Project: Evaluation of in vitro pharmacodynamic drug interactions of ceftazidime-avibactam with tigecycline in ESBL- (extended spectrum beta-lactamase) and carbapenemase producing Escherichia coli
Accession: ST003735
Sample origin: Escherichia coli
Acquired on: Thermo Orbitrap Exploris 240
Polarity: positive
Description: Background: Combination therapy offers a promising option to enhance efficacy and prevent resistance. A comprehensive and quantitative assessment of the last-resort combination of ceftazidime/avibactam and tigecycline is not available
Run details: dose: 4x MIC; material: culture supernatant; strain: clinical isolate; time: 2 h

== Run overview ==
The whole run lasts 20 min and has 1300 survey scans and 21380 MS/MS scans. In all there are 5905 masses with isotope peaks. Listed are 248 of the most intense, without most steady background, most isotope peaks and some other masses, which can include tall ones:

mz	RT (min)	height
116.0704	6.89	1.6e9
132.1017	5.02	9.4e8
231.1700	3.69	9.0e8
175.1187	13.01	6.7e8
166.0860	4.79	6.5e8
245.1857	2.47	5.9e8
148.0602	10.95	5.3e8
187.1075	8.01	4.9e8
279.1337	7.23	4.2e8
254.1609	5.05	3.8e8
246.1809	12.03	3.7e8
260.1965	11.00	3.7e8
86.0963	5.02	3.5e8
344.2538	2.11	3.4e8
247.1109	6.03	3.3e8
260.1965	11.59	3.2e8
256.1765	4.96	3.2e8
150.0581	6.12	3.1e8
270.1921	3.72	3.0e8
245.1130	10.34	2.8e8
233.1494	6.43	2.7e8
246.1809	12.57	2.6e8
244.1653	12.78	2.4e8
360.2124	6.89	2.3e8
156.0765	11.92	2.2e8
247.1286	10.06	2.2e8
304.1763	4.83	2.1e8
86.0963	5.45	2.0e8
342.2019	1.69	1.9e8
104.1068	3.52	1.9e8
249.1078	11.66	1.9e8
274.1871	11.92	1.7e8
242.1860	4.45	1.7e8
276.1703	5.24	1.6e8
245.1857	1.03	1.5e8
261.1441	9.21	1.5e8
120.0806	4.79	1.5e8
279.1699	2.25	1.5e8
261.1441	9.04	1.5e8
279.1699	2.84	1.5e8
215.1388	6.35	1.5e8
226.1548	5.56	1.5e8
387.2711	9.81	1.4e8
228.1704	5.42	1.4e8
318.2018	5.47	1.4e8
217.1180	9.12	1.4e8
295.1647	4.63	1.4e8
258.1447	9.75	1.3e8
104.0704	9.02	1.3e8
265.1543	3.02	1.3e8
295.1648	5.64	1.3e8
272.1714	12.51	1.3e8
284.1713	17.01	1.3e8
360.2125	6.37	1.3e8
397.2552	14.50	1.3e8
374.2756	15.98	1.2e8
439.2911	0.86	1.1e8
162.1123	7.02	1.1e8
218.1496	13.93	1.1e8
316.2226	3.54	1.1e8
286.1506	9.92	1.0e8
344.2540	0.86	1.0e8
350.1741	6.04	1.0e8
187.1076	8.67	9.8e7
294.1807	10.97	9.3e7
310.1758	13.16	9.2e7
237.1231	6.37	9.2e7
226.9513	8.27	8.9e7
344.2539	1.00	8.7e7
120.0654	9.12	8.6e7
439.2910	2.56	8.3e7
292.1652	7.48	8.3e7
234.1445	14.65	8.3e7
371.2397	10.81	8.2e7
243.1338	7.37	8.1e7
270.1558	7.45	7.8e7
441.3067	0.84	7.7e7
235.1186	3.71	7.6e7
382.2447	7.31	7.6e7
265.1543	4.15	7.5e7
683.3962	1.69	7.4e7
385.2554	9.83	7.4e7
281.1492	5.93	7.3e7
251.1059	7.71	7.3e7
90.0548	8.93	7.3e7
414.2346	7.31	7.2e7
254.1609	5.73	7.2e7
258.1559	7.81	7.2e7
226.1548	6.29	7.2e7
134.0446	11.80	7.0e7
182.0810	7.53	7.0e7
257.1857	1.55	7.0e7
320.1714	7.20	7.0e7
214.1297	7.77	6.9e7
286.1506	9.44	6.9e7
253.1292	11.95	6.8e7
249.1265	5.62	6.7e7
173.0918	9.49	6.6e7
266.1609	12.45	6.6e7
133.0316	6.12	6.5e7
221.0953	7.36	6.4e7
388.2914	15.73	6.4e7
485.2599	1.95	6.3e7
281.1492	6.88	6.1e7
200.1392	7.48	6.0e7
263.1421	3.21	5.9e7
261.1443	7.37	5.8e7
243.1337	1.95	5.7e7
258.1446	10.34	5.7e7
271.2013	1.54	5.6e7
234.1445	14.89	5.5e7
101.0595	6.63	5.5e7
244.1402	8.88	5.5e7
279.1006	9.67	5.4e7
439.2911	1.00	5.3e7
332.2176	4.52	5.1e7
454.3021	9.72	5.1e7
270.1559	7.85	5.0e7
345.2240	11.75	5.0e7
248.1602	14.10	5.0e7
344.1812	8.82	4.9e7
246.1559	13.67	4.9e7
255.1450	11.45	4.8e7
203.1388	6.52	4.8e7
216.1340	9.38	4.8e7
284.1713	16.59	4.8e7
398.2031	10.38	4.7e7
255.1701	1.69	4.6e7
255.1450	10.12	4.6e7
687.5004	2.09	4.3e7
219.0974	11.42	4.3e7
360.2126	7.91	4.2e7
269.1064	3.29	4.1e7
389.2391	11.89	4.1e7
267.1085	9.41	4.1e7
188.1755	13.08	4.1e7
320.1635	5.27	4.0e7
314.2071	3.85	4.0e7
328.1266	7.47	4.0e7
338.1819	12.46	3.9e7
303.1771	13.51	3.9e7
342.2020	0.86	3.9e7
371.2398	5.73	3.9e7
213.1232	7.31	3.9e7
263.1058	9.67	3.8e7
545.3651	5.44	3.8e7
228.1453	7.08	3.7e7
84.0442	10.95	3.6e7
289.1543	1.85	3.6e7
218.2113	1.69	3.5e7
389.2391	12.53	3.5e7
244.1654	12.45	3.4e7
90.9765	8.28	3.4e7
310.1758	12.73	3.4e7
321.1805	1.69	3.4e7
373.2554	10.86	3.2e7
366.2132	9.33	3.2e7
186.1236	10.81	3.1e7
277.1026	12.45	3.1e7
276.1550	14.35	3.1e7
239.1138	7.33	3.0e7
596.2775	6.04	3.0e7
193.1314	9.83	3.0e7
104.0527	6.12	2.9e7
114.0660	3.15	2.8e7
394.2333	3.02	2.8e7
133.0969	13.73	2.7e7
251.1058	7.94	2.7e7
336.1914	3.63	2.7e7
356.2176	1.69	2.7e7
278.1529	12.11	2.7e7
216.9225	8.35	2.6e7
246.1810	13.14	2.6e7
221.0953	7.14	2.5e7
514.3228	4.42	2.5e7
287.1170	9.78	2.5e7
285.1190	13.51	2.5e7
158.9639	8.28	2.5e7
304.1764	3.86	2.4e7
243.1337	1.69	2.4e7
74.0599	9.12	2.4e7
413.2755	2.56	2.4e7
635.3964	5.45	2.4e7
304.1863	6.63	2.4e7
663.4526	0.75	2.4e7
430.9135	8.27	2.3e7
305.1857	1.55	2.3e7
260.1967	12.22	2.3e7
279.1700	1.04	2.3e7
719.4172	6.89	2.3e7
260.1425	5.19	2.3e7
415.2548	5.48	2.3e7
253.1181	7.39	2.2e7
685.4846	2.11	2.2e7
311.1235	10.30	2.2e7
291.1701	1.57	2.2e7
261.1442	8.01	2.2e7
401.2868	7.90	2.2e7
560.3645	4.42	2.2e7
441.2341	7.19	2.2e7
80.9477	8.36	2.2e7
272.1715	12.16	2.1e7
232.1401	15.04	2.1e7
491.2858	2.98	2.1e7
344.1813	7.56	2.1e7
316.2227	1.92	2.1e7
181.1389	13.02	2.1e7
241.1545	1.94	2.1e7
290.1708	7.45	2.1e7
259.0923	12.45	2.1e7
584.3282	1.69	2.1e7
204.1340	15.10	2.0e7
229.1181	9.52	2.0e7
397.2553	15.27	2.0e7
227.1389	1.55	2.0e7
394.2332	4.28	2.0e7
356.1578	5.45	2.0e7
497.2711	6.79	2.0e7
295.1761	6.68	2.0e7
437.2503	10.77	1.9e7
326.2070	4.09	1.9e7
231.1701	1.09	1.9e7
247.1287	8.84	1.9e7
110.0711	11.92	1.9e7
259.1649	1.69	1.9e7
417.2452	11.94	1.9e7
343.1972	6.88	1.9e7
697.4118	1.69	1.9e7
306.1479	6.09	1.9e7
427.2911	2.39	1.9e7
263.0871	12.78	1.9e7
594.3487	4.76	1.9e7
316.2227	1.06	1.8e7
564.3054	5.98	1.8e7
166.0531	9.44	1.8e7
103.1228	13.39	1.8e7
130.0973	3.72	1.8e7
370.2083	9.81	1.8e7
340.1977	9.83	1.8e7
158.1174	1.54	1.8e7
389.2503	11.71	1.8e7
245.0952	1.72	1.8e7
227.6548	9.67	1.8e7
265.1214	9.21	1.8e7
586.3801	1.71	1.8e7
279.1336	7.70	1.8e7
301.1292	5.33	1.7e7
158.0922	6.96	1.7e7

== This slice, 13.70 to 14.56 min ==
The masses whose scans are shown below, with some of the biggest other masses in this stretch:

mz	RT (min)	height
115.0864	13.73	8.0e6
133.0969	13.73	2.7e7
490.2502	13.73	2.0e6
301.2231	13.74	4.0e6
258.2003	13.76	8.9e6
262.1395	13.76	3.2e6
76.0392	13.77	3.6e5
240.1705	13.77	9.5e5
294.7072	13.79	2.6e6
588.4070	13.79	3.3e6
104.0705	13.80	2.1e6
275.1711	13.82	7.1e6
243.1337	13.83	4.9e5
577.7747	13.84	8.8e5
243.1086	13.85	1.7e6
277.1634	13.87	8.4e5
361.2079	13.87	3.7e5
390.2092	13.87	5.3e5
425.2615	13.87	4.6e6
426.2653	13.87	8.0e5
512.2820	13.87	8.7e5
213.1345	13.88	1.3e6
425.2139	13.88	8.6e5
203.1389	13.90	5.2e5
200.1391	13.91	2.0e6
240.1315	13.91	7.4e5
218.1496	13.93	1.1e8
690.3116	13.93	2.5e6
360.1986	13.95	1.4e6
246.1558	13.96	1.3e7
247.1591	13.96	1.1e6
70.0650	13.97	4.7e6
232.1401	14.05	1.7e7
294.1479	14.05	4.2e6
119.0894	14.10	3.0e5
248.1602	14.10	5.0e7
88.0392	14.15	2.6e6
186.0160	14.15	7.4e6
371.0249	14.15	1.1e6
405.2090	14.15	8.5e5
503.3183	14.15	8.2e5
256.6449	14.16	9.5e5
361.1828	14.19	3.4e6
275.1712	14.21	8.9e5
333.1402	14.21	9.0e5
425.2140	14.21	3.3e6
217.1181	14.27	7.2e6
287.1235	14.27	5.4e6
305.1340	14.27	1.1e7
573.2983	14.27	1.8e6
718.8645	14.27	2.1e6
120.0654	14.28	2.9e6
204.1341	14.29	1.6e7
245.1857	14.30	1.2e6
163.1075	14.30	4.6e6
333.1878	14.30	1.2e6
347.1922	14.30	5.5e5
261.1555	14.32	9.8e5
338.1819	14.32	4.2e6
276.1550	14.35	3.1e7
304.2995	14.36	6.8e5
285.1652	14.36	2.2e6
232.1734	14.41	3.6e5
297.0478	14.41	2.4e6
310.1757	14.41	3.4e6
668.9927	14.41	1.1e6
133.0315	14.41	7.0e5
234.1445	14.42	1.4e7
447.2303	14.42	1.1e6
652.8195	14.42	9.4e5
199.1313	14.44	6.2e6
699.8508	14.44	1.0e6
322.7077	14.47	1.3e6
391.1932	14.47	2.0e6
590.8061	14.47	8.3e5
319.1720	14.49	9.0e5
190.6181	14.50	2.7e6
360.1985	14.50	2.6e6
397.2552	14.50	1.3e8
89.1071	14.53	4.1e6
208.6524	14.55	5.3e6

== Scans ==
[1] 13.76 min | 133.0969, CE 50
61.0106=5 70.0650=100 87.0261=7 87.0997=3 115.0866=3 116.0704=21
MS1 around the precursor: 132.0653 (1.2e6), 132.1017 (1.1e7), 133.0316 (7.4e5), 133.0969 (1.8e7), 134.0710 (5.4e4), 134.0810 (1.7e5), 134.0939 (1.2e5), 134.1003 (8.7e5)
[M+H]+ of C5H12N2O2, probably Ornithine, NCCCC(N)C(=O)O.
Assigned peaks:
- 70.0650 = C4H8N+ loss of CH5NO2
- 116.0704 = C5H10NO2+ loss of NH3
Possible structures for C5H12N2O2 [M+H]+ (probability):
- Ornithine, NCCCC(N)C(=O)O 82%
- something else 18%

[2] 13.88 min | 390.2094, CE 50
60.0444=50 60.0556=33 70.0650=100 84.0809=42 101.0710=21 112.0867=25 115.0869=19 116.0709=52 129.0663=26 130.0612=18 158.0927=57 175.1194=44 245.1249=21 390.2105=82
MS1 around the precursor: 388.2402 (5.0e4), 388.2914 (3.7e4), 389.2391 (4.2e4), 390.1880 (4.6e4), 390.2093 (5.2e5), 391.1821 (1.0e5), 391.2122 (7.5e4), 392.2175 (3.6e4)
Ion C14H28N7O6+, likely [M+H]+ of C14H27N7O6; structure open. Class: Polypeptides.
Assigned peaks:
- 60.0444 = C2H6NO+
- 70.0650 = C4H8N+
- 84.0809 = C5H10N+
- 101.0710 = C4H9N2O+
- 112.0867 = C5H10N3+
- 115.0869 = C5H11N2O+
- 116.0709 = C5H10NO2+
- 129.0663 = C5H9N2O2+
- 130.0612 = C4H8N3O2+
- 158.0927 = C6H12N3O2+
- 175.1194 = C6H15N4O2+
- 245.1249 = C9H17N4O4+
- 390.2105 = C14H28N7O6+ precursor

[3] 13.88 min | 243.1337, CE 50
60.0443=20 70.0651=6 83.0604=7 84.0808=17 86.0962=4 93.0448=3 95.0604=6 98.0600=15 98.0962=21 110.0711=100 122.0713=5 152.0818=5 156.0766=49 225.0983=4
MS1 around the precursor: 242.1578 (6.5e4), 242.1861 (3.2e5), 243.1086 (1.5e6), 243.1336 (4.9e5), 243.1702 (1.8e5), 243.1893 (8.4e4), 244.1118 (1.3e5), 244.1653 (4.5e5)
Composition C11H19N2O4+; not identified further. A better scan would help confirm this. The spectrum may be mixed.

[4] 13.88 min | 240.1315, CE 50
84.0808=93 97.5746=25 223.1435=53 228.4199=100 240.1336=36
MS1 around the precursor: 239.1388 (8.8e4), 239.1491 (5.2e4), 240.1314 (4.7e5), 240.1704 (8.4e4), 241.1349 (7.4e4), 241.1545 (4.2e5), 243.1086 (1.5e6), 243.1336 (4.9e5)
Composition C9H19N3NaO3+; not identified further. Another ion of the same compound would help confirm this. Some main peaks are unassigned, so the spectrum may be mixed.

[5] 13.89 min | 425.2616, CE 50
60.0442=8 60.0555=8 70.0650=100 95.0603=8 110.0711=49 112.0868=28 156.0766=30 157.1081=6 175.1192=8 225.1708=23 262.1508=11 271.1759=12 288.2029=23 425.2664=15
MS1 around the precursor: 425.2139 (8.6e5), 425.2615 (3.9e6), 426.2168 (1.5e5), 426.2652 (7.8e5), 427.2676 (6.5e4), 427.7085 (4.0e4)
Tentatively CC(C)CC(NC(=O)C(N)CCCN=C(N)N)C(=O)NC(Cc1cnc[nH]1)C(=O)O or a related isomer (C18H32N8O4, [M+H]+). Class: Polypeptides.
Assigned peaks:
- 60.0442 = C2H6NO+
- 70.0650 = C4H8N+
- 95.0603 = C5H7N2+
- 110.0711 = C5H8N3+
- 112.0868 = C5H10N3+
- 156.0766 = C6H10N3O2+
- 157.1081 = C6H13N4O+
- 175.1192 = C6H15N4O2+
- 225.1708 = C11H21N4O+
- 262.1508 = C9H20N5O4+
- 271.1759 = C12H23N4O3+
- 288.2029 = C12H26N5O3+
- 425.2664 = C18H33N8O4+ precursor
Possible structures for C18H32N8O4 [M+H]+ (probability):
- CC(C)CC(NC(=O)C(N)CCCN=C(N)N)C(=O)NC(Cc1cnc[nH]1)C(=O)O 13%
- CCC(C)C(NC(=O)C(N)CCCN=C(N)N)C(=O)NC(Cc1cnc[nH]1)C(=O)O 6%
- something else 81%

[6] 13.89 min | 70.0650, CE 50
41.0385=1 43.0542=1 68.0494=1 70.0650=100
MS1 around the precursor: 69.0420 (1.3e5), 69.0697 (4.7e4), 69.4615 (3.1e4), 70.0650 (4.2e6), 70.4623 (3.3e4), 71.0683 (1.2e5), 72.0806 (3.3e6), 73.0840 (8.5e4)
Composition C4H8N+; not identified further. Possibly formed in the source.
Assigned peaks:
- 41.0385 = C3H5+ loss of CH3N
- 43.0542 = C3H7+ loss of HCN
- 70.0650 = C4H8N+ precursor

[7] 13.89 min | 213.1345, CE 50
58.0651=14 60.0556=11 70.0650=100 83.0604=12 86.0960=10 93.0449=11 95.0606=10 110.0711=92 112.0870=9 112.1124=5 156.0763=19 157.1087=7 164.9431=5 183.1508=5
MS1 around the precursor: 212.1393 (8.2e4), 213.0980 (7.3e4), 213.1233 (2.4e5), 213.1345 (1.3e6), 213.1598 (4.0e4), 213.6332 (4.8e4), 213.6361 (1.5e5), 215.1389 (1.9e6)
Ion C9H17N4O2+, likely [M+H]+ of C9H16N4O2; structure open. Class: Carboxylic acids and derivatives.
Assigned peaks:
- 58.0651 = C3H8N+
- 70.0650 = C4H8N+
- 83.0604 = C4H7N2+
- 86.0960 = C5H12N+
- 93.0449 = C5H5N2+
- 95.0606 = C5H7N2+
- 110.0711 = C5H8N3+
- 112.0870 = C5H10N3+
- 112.1124 = C7H14N+
- 156.0763 = C6H10N3O2+ loss of C3H7N
- 157.1087 = C6H13N4O+ loss of C3H4O

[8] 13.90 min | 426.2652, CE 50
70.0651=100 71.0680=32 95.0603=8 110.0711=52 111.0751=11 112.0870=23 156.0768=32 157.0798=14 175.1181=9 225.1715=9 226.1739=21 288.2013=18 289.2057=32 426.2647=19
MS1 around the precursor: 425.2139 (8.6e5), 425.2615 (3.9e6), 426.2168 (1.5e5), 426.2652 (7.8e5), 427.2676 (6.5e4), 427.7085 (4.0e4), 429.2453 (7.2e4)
Tentatively CCC(C)C(NC(=O)C(N)CCCN=C(N)N)C(=O)NC(Cc1cnc[nH]1)C(=O)O or a related isomer (C18H32N8O4, [M+H]+). What was isolated is the M+1 isotope of that ion.

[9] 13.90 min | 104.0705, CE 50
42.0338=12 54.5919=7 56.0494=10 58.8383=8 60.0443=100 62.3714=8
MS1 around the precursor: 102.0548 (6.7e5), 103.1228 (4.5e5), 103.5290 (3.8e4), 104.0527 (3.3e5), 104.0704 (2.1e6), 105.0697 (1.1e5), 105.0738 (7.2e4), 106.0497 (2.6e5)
Ion C4H10NO2+, likely [M+H]+ of C4H9NO2; structure open.
Assigned peaks:
- 42.0338 = C2H4N+ loss of C2H6O2
- 56.0494 = C3H6N+ loss of CH4O2
- 60.0443 = C2H6NO+ loss of C2H4O

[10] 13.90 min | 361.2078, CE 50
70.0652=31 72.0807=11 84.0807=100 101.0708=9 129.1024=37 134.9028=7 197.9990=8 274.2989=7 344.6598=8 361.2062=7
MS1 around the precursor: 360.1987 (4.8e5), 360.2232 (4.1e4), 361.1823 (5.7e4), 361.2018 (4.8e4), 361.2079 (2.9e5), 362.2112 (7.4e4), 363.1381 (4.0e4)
Tentatively Lys-Val-Asp, CC(C)C(NC(=O)C(N)CCCCN)C(=O)NC(CC(=O)O)C(=O)O or a related isomer (C15H28N4O6, [M+H]+).
Assigned peaks:
- 70.0652 = C4H8N+
- 72.0807 = C4H10N+
- 84.0807 = C5H10N+
- 101.0708 = C4H9N2O+
- 129.1024 = C6H13N2O+
- 361.2062 = C15H29N4O6+ precursor
Possible structures for C15H28N4O6 [M+H]+ (probability):
- Lys-Val-Asp, CC(C)C(NC(=O)C(N)CCCCN)C(=O)NC(CC(=O)O)C(=O)O 30%
- something else 70%

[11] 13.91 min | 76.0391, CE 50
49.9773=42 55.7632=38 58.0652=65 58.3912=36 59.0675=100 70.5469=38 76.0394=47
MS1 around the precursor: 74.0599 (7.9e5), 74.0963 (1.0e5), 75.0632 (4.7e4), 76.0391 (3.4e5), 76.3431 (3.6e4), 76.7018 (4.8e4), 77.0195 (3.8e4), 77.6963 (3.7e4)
Best ion formula, uncertain: C2H6NO2+. Some main peaks are unassigned, so the spectrum may be mixed.

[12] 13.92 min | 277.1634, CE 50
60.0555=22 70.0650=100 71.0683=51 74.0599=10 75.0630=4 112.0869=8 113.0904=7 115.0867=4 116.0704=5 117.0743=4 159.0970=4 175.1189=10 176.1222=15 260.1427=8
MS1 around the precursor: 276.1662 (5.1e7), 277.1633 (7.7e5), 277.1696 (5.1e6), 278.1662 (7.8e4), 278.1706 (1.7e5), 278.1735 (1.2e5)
Low-mass fragments fit 116.0704 C5H10NO2+, 112.0869 C5H10N3+, 74.0599 C3H8NO+, 70.0650 C4H8N+. The spectrum may be mixed.

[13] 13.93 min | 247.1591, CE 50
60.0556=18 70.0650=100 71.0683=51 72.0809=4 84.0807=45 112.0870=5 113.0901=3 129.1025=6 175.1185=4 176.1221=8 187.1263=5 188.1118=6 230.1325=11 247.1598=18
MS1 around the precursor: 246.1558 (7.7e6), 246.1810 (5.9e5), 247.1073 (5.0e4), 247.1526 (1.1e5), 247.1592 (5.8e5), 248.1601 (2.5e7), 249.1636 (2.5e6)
Ion C9H20N5O3+, likely [M+H]+ of C9H19N5O3; structure open. What was isolated is the M+1 isotope of that ion.

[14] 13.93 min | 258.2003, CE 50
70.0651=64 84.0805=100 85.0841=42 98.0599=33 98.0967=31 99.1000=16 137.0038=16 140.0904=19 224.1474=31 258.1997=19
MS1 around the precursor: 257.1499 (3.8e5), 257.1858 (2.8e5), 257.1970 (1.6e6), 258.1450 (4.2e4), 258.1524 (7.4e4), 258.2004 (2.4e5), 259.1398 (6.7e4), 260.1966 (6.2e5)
Best ion formula, uncertain: C12H25N4O2+. Class: Carboxylic acids and derivatives. What was isolated is the M+1 isotope of that ion.

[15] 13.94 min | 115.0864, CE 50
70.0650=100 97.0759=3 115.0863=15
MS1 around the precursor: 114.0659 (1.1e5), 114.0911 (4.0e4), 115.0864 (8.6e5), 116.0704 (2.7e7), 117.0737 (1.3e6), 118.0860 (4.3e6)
Appears at about the same time as scan 1, and together they fit one molecule, C5H12N2O2, as [M+H]+ there and [M+H-H2O]+ here. The ion is then C5H11N2O+.
Assigned peaks:
- 70.0650 = C4H8N+ loss of CH3NO
- 115.0863 = C5H11N2O+ precursor
Possible structures (probability):
- 3-aminopiperidin-2-one, NC1CCCNC1=O as [M+H]+ 14%
- Ornithine, NCCCC(N)C(=O)O as [M+H-H2O]+ 14%
- prolinamide, NC(=O)C1CCCN1 as [M+H]+ 7%
- something else 65%

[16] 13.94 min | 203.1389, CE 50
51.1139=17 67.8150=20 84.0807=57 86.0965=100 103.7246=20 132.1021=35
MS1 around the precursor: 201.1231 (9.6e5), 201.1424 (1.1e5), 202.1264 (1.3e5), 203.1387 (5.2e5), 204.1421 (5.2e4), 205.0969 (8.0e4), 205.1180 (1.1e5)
Ion C9H19N2O3+, likely [M+H]+ of C9H18N2O3; structure open. Class: Carboxylic acids and derivatives.
Assigned peaks:
- 84.0807 = C5H10N+
- 86.0965 = C5H12N+
- 132.1021 = C6H14NO2+ loss of C3H5NO
Possible structures for C9H18N2O3 [M+H]+ (probability):
- Ala-Leu, CC(C)CC(NC(=O)C(C)N)C(=O)O 39%
- Ala-Ile, CCC(C)C(NC(=O)C(C)N)C(=O)O 10%
- something else 51%

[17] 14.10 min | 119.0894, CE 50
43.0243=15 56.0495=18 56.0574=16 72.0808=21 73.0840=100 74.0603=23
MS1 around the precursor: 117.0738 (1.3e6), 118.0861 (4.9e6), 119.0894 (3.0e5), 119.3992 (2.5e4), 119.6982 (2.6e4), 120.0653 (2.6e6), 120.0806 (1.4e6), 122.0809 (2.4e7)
Losses from the precursor: CH2O2 to 73.0840.

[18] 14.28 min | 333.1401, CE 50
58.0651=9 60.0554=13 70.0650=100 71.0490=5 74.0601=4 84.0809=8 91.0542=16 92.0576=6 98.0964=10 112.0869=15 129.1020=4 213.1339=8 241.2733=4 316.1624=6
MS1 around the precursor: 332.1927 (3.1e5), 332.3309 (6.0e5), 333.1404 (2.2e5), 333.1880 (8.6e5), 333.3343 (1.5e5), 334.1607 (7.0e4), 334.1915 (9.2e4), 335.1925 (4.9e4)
Ranked ion formulas (unconfirmed): C12H21N4O7+ 0.65. Top candidate: [M+H]+ of C12H20N4O7. Under C12H21N4O7+: fragments: 213.1339 C9H17N4O2+, 129.1020 C6H13N2O+, 112.0869 C5H10N3+, 98.0964 C6H12N+, 91.0542 C7H7+, 84.0809 C5H10N+, 74.0601 C3H8NO+, 71.0490 C4H7O+, 70.0650 C4H8N+, 58.0651 C3H8N+. The spectrum may be mixed.

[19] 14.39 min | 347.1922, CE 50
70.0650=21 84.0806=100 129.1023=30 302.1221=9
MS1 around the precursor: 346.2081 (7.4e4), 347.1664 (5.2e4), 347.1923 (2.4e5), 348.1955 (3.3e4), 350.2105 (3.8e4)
Ion C14H27N4O6+, likely [M+H]+ of C14H26N4O6; structure open.
Assigned peaks:
- 70.0650 = C4H8N+
- 84.0806 = C5H10N+
- 129.1023 = C6H13N2O+
Possible structures for C14H26N4O6 [M+H]+ (probability):
- Lys-Glu-Ala, CC(NC(=O)C(CCC(=O)O)NC(=O)C(N)CCCCN)C(=O)O 27%
- Glu-Lys-Ala, CC(NC(=O)C(CCCCN)NC(=O)C(N)CCC(=O)O)C(=O)O 6%
- something else 67%

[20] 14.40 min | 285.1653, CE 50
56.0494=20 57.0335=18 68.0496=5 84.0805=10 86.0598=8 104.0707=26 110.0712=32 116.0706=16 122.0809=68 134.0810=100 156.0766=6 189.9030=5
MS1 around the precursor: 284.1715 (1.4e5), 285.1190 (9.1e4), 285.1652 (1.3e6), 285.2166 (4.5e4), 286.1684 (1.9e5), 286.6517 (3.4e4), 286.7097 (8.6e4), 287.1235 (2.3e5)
Ion C10H25N2O7+, likely [M+H]+ of C10H24N2O7; structure open.
Assigned peaks:
- 56.0494 = C3H6N+
- 57.0335 = C3H5O+
- 68.0496 = C4H6N+
- 84.0805 = C5H10N+
- 86.0598 = C4H8NO+
- 104.0707 = C4H10NO2+
- 116.0706 = C5H10NO2+
- 122.0809 = C4H12NO3+
- 134.0810 = C5H12NO3+
Possible structures for C10H24N2O7 [M+H]+ (probability):
- OCC(CO)(CO)NCOCNC(CO)(CO)CO (in silico) 13%
- something else 87%

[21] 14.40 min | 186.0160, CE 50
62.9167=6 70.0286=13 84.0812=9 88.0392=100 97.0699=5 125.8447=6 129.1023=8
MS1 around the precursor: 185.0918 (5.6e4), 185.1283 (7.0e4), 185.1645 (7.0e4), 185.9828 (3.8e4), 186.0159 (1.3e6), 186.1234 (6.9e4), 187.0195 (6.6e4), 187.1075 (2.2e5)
[M+H]+ of C3H8NO6P, probably O-phosphoserine, NC(COP(=O)(O)O)C(=O)O.
Assigned peaks:
- 70.0286 = C3H4NO+
- 88.0392 = C3H6NO2+ loss of H3PO4
Possible structures for C3H8NO6P [M+H]+ (probability):
- O-phosphoserine, NC(COP(=O)(O)O)C(=O)O 83%
- something else 17%

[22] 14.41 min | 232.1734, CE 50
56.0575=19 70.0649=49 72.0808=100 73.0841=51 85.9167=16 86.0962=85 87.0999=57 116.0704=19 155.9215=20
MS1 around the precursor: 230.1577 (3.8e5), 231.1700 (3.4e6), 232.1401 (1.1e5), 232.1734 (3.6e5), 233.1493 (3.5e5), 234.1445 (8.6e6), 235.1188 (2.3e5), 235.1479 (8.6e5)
Tentatively ValylIsoleucine, CCC(C)C(NC(=O)C(N)C(C)C)C(=O)O or a related isomer (C11H22N2O3, [M+H]+). Class: Carboxylic acids and derivatives. What was isolated is the M+1 isotope of that ion.

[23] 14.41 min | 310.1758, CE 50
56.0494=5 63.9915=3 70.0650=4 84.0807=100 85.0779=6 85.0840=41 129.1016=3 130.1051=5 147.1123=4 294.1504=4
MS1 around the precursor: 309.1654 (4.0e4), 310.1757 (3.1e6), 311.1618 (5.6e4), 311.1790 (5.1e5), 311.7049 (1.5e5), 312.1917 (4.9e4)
Tentatively H-Lys-Tyr-OH, NCCCCC(N)C(=O)NC(Cc1ccc(O)cc1)C(=O)O or a related isomer (C15H23N3O4, [M+H]+). Class: Carboxylic acids and derivatives.
Assigned peaks:
- 56.0494 = C3H6N+
- 70.0650 = C4H8N+
- 84.0807 = C5H10N+
Possible structures for C15H23N3O4 [M+H]+ (probability):
- H-Lys-Tyr-OH, NCCCCC(N)C(=O)NC(Cc1ccc(O)cc1)C(=O)O 30%
- tyrosyllysine, NCCCCC(NC(=O)C(N)Cc1ccc(O)cc1)C(=O)O 7%
- something else 63%

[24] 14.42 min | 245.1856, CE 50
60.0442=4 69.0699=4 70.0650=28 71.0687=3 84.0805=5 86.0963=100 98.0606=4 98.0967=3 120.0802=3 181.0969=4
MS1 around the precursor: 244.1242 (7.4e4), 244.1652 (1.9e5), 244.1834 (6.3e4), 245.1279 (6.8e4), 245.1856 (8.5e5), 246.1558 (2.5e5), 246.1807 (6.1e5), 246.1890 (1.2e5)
Tentatively H-Leu-Ile-OH, CCC(C)C(NC(=O)C(N)CC(C)C)C(=O)O or a related isomer (C12H24N2O3, [M+H]+). Class: Carboxylic acids and derivatives.
Assigned peaks:
- 69.0699 = C5H9+
- 70.0650 = C4H8N+
- 84.0805 = C5H10N+
- 86.0963 = C5H12N+
- 98.0606 = C5H8NO+

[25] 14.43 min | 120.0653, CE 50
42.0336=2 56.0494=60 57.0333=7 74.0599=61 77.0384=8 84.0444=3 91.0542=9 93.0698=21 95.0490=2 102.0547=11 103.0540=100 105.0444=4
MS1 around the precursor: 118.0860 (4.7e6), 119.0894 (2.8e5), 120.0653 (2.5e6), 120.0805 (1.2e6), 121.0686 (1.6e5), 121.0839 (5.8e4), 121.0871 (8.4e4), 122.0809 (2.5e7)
Composition C4H10NO3+; not identified further. Class: Carboxylic acids and derivatives.
Assigned peaks:
- 56.0494 = C3H6N+ loss of CH2O2 + H2O
- 57.0333 = C3H5O+ loss of CH5NO2
- 74.0599 = C3H8NO+ loss of CH2O2
- 102.0547 = C4H8NO2+ loss of H2O

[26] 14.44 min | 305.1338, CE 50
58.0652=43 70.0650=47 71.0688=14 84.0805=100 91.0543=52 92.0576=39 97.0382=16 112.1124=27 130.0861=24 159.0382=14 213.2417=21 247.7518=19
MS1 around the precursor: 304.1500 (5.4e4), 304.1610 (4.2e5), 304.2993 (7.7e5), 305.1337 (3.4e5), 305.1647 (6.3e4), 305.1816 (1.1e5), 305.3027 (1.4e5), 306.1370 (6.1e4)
Ion C12H21N2O7+, likely [M+H]+ of C12H20N2O7; structure open. Class: Carboxylic acids and derivatives. A better scan would help confirm this.
Assigned peaks:
- 58.0652 = C3H8N+
- 70.0650 = C4H8N+
- 84.0805 = C5H10N+
- 91.0543 = C7H7+
- 112.1124 = C7H14N+
- 130.0861 = C6H12NO2+
Possible structures for C12H20N2O7 [M+H]+ (probability):
- CC(=O)NC(CCCCNC(CC(=O)O)C(=O)O)C(=O)O 21%
- something else 79%

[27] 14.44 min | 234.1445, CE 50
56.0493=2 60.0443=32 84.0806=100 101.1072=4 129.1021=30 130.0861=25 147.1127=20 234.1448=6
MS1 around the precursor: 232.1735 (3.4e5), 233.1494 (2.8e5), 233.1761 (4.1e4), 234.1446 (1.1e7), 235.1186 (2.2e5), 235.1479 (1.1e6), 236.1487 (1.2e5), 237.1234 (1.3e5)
Likely Seryl-lysine, NCCCCC(NC(=O)C(N)CO)C(=O)O or a close isomer (C9H19N3O4, [M+H]+). Class: Carboxylic acids and derivatives.
Assigned peaks:
- 60.0443 = C2H6NO+
- 84.0806 = C5H10N+
- 129.1021 = C6H13N2O+
- 130.0861 = C6H12NO2+
- 147.1127 = C6H15N2O2+ loss of C3H5NO2
- 234.1448 = C9H20N3O4+ precursor

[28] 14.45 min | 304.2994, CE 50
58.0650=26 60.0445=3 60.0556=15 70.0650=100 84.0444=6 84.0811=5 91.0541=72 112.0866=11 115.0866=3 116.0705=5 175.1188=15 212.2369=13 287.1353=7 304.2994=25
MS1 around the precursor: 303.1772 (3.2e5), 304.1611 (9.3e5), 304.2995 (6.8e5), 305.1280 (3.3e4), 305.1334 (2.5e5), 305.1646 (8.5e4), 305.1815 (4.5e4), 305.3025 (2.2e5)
Tentatively Benzododecinium, CCCCCCCCCCCC[N+](C)(C)Cc1ccccc1 or a related isomer (C21H38N, [M]+). A better scan would help confirm this. The spectrum may be mixed.
Assigned peaks:
- 58.0650 = C3H8N+
- 70.0650 = C4H8N+
- 84.0811 = C5H10N+
- 91.0541 = C7H7+
- 212.2369 = C14H30N+ loss of C7H8
- 304.2994 = C21H38N+ precursor

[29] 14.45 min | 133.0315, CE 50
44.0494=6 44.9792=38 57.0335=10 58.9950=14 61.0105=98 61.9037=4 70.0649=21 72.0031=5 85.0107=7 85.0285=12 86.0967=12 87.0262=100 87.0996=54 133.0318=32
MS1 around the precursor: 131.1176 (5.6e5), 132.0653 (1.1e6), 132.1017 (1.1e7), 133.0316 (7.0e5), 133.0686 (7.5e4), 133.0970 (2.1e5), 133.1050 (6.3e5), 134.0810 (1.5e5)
Losses from the precursor: CH2O2 to 87.0262. Low-mass fragments fit 85.0285 C4H5O2+, 57.0335 C3H5O+. The spectrum may be mixed.

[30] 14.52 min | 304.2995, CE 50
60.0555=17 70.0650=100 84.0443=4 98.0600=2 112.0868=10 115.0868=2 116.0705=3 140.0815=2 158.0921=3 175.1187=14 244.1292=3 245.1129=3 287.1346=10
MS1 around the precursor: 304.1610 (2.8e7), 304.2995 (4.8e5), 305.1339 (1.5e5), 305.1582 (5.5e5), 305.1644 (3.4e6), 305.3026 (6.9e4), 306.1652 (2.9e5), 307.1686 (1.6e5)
Tentatively Benzododecinium, CCCCCCCCCCCC[N+](C)(C)Cc1ccccc1 or a related isomer (C21H38N, [M]+). The spectrum may be mixed.
Assigned peaks:
- 70.0650 = C4H8N+

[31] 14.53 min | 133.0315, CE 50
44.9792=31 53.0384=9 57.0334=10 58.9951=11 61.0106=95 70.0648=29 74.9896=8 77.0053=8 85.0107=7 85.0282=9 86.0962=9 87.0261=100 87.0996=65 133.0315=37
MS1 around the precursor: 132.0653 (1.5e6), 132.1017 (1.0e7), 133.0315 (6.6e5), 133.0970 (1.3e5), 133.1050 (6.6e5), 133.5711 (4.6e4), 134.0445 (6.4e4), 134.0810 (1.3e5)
Losses from the precursor: CH2O2 to 87.0261. Low-mass fragments fit 85.0282 C4H5O2+, 57.0334 C3H5O+, 53.0384 C4H5+. The spectrum may be mixed.

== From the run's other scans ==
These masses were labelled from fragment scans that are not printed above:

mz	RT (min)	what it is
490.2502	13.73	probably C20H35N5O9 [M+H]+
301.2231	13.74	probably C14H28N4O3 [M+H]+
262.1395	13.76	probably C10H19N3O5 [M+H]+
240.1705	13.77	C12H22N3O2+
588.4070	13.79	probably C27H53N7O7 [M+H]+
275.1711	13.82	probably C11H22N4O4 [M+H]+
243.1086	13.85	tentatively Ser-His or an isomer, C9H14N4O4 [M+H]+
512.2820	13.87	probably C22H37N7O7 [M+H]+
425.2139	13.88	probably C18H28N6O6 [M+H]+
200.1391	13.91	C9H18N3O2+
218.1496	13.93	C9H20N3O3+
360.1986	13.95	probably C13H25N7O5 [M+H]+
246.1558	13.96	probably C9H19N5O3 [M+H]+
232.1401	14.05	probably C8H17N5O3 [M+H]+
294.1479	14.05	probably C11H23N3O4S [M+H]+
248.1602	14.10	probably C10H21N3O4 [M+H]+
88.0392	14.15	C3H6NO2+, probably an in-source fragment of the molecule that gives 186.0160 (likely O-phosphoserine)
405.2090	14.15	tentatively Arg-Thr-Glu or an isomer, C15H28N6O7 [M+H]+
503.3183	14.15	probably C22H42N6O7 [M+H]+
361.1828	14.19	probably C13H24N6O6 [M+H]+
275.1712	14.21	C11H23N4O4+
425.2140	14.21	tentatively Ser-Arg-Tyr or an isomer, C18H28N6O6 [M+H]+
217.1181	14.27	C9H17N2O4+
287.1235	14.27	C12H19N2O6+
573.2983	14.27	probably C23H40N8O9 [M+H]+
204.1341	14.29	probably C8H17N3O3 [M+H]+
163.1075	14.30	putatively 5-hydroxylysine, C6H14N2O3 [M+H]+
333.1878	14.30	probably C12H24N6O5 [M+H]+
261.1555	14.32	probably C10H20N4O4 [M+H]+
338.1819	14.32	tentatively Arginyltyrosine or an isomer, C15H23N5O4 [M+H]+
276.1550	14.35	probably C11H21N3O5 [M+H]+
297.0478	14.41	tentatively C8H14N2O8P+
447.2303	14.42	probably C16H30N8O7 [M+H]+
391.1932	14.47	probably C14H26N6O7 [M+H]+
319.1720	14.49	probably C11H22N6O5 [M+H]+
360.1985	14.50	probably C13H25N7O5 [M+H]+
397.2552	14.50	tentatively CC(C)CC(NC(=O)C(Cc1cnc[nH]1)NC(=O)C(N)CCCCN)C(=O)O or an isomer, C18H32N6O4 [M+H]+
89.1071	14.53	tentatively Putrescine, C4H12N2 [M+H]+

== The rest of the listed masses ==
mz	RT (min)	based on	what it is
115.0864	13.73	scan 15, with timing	probably [M+H-H2O]+ of the molecule that gives 133.0969 (likely Ornithine)
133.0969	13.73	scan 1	likely Ornithine, C5H12N2O2 [M+H]+
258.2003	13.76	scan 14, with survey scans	probably an isotope peak of 257.1969
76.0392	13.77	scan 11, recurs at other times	tentatively C2H6NO2+ (the spectrum may be mixed) (perhaps background, or a peak's tail)
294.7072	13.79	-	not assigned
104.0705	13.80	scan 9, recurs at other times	probably C4H9NO2 [M+H]+ (perhaps background, or a peak's tail)
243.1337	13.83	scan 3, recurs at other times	probably C11H19N2O4+ (the spectrum may be mixed) (perhaps background, or a peak's tail)
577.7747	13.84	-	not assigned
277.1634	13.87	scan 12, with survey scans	probably an isotope peak of 276.1662
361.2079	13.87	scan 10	tentatively Lys-Val-Asp or an isomer, C15H28N4O6 [M+H]+
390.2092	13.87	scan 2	probably C14H27N7O6 [M+H]+
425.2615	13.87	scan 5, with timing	tentatively CC(C)CC(NC(=O)C(N)CCCN=C(N)N)C(=O)NC(Cc1cnc[nH]1)C(=O)O or an isomer, C18H32N8O4 [M+H]+, though it may just be [2M+H]+ of the molecule that gives 213.1345 (C9H16N4O2)
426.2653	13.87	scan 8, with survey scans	probably an isotope peak of 425.2615
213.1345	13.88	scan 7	probably C9H16N4O2 [M+H]+
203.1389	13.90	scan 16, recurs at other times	probably C9H18N2O3 [M+H]+ (perhaps background, or a peak's tail)
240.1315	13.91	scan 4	probably C9H19N3NaO3+ (the spectrum may be mixed)
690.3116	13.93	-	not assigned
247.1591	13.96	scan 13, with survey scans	probably an isotope peak of 246.1558
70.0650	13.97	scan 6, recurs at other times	C4H8N+ (perhaps background, or a peak's tail)
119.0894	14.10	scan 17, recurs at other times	not assigned (perhaps background, or a peak's tail)
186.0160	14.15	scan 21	likely O-phosphoserine, C3H8NO6P [M+H]+
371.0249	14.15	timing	probably [2M+H]+ of the molecule that gives 186.0160 (likely O-phosphoserine)
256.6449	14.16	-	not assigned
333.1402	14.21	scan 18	not assigned
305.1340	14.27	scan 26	probably C12H20N2O7 [M+H]+
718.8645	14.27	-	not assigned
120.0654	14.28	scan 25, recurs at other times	C4H10NO3+ (perhaps background, or a peak's tail)
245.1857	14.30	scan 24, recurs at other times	tentatively H-Leu-Ile-OH or an isomer, C12H24N2O3 [M+H]+ (perhaps background, or a peak's tail)
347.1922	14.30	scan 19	probably C14H26N4O6 [M+H]+
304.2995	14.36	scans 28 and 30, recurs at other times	tentatively Benzododecinium or an isomer, C21H38N [M]+ (the spectrum may be mixed), usually a lab contaminant (perhaps background, or a peak's tail)
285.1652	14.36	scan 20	probably C10H24N2O7 [M+H]+
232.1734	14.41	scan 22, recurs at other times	perhaps an isotope peak of C11H23N2O3+ (perhaps background, or a peak's tail)
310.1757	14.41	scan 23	tentatively H-Lys-Tyr-OH or an isomer, C15H23N3O4 [M+H]+
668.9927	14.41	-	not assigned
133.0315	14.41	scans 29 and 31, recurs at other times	not assigned (perhaps background, or a peak's tail)
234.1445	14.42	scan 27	likely Seryl-lysine or an isomer, C9H19N3O4 [M+H]+
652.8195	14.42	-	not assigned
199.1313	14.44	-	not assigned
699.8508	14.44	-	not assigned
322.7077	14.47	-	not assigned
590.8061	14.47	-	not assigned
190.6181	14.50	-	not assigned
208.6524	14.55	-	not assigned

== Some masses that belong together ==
- At 13.73 min, 2 masses probably come from one molecule, likely Ornithine (C5H12N2O2): 133.0969 [M+H]+ and 115.0864 [M+H-H2O]+.
- At 14.15 min, 3 masses probably come from one molecule, likely O-phosphoserine (C3H8NO6P): 186.0160 [M+H]+, 371.0249 [2M+H]+ and 88.0392 fragment.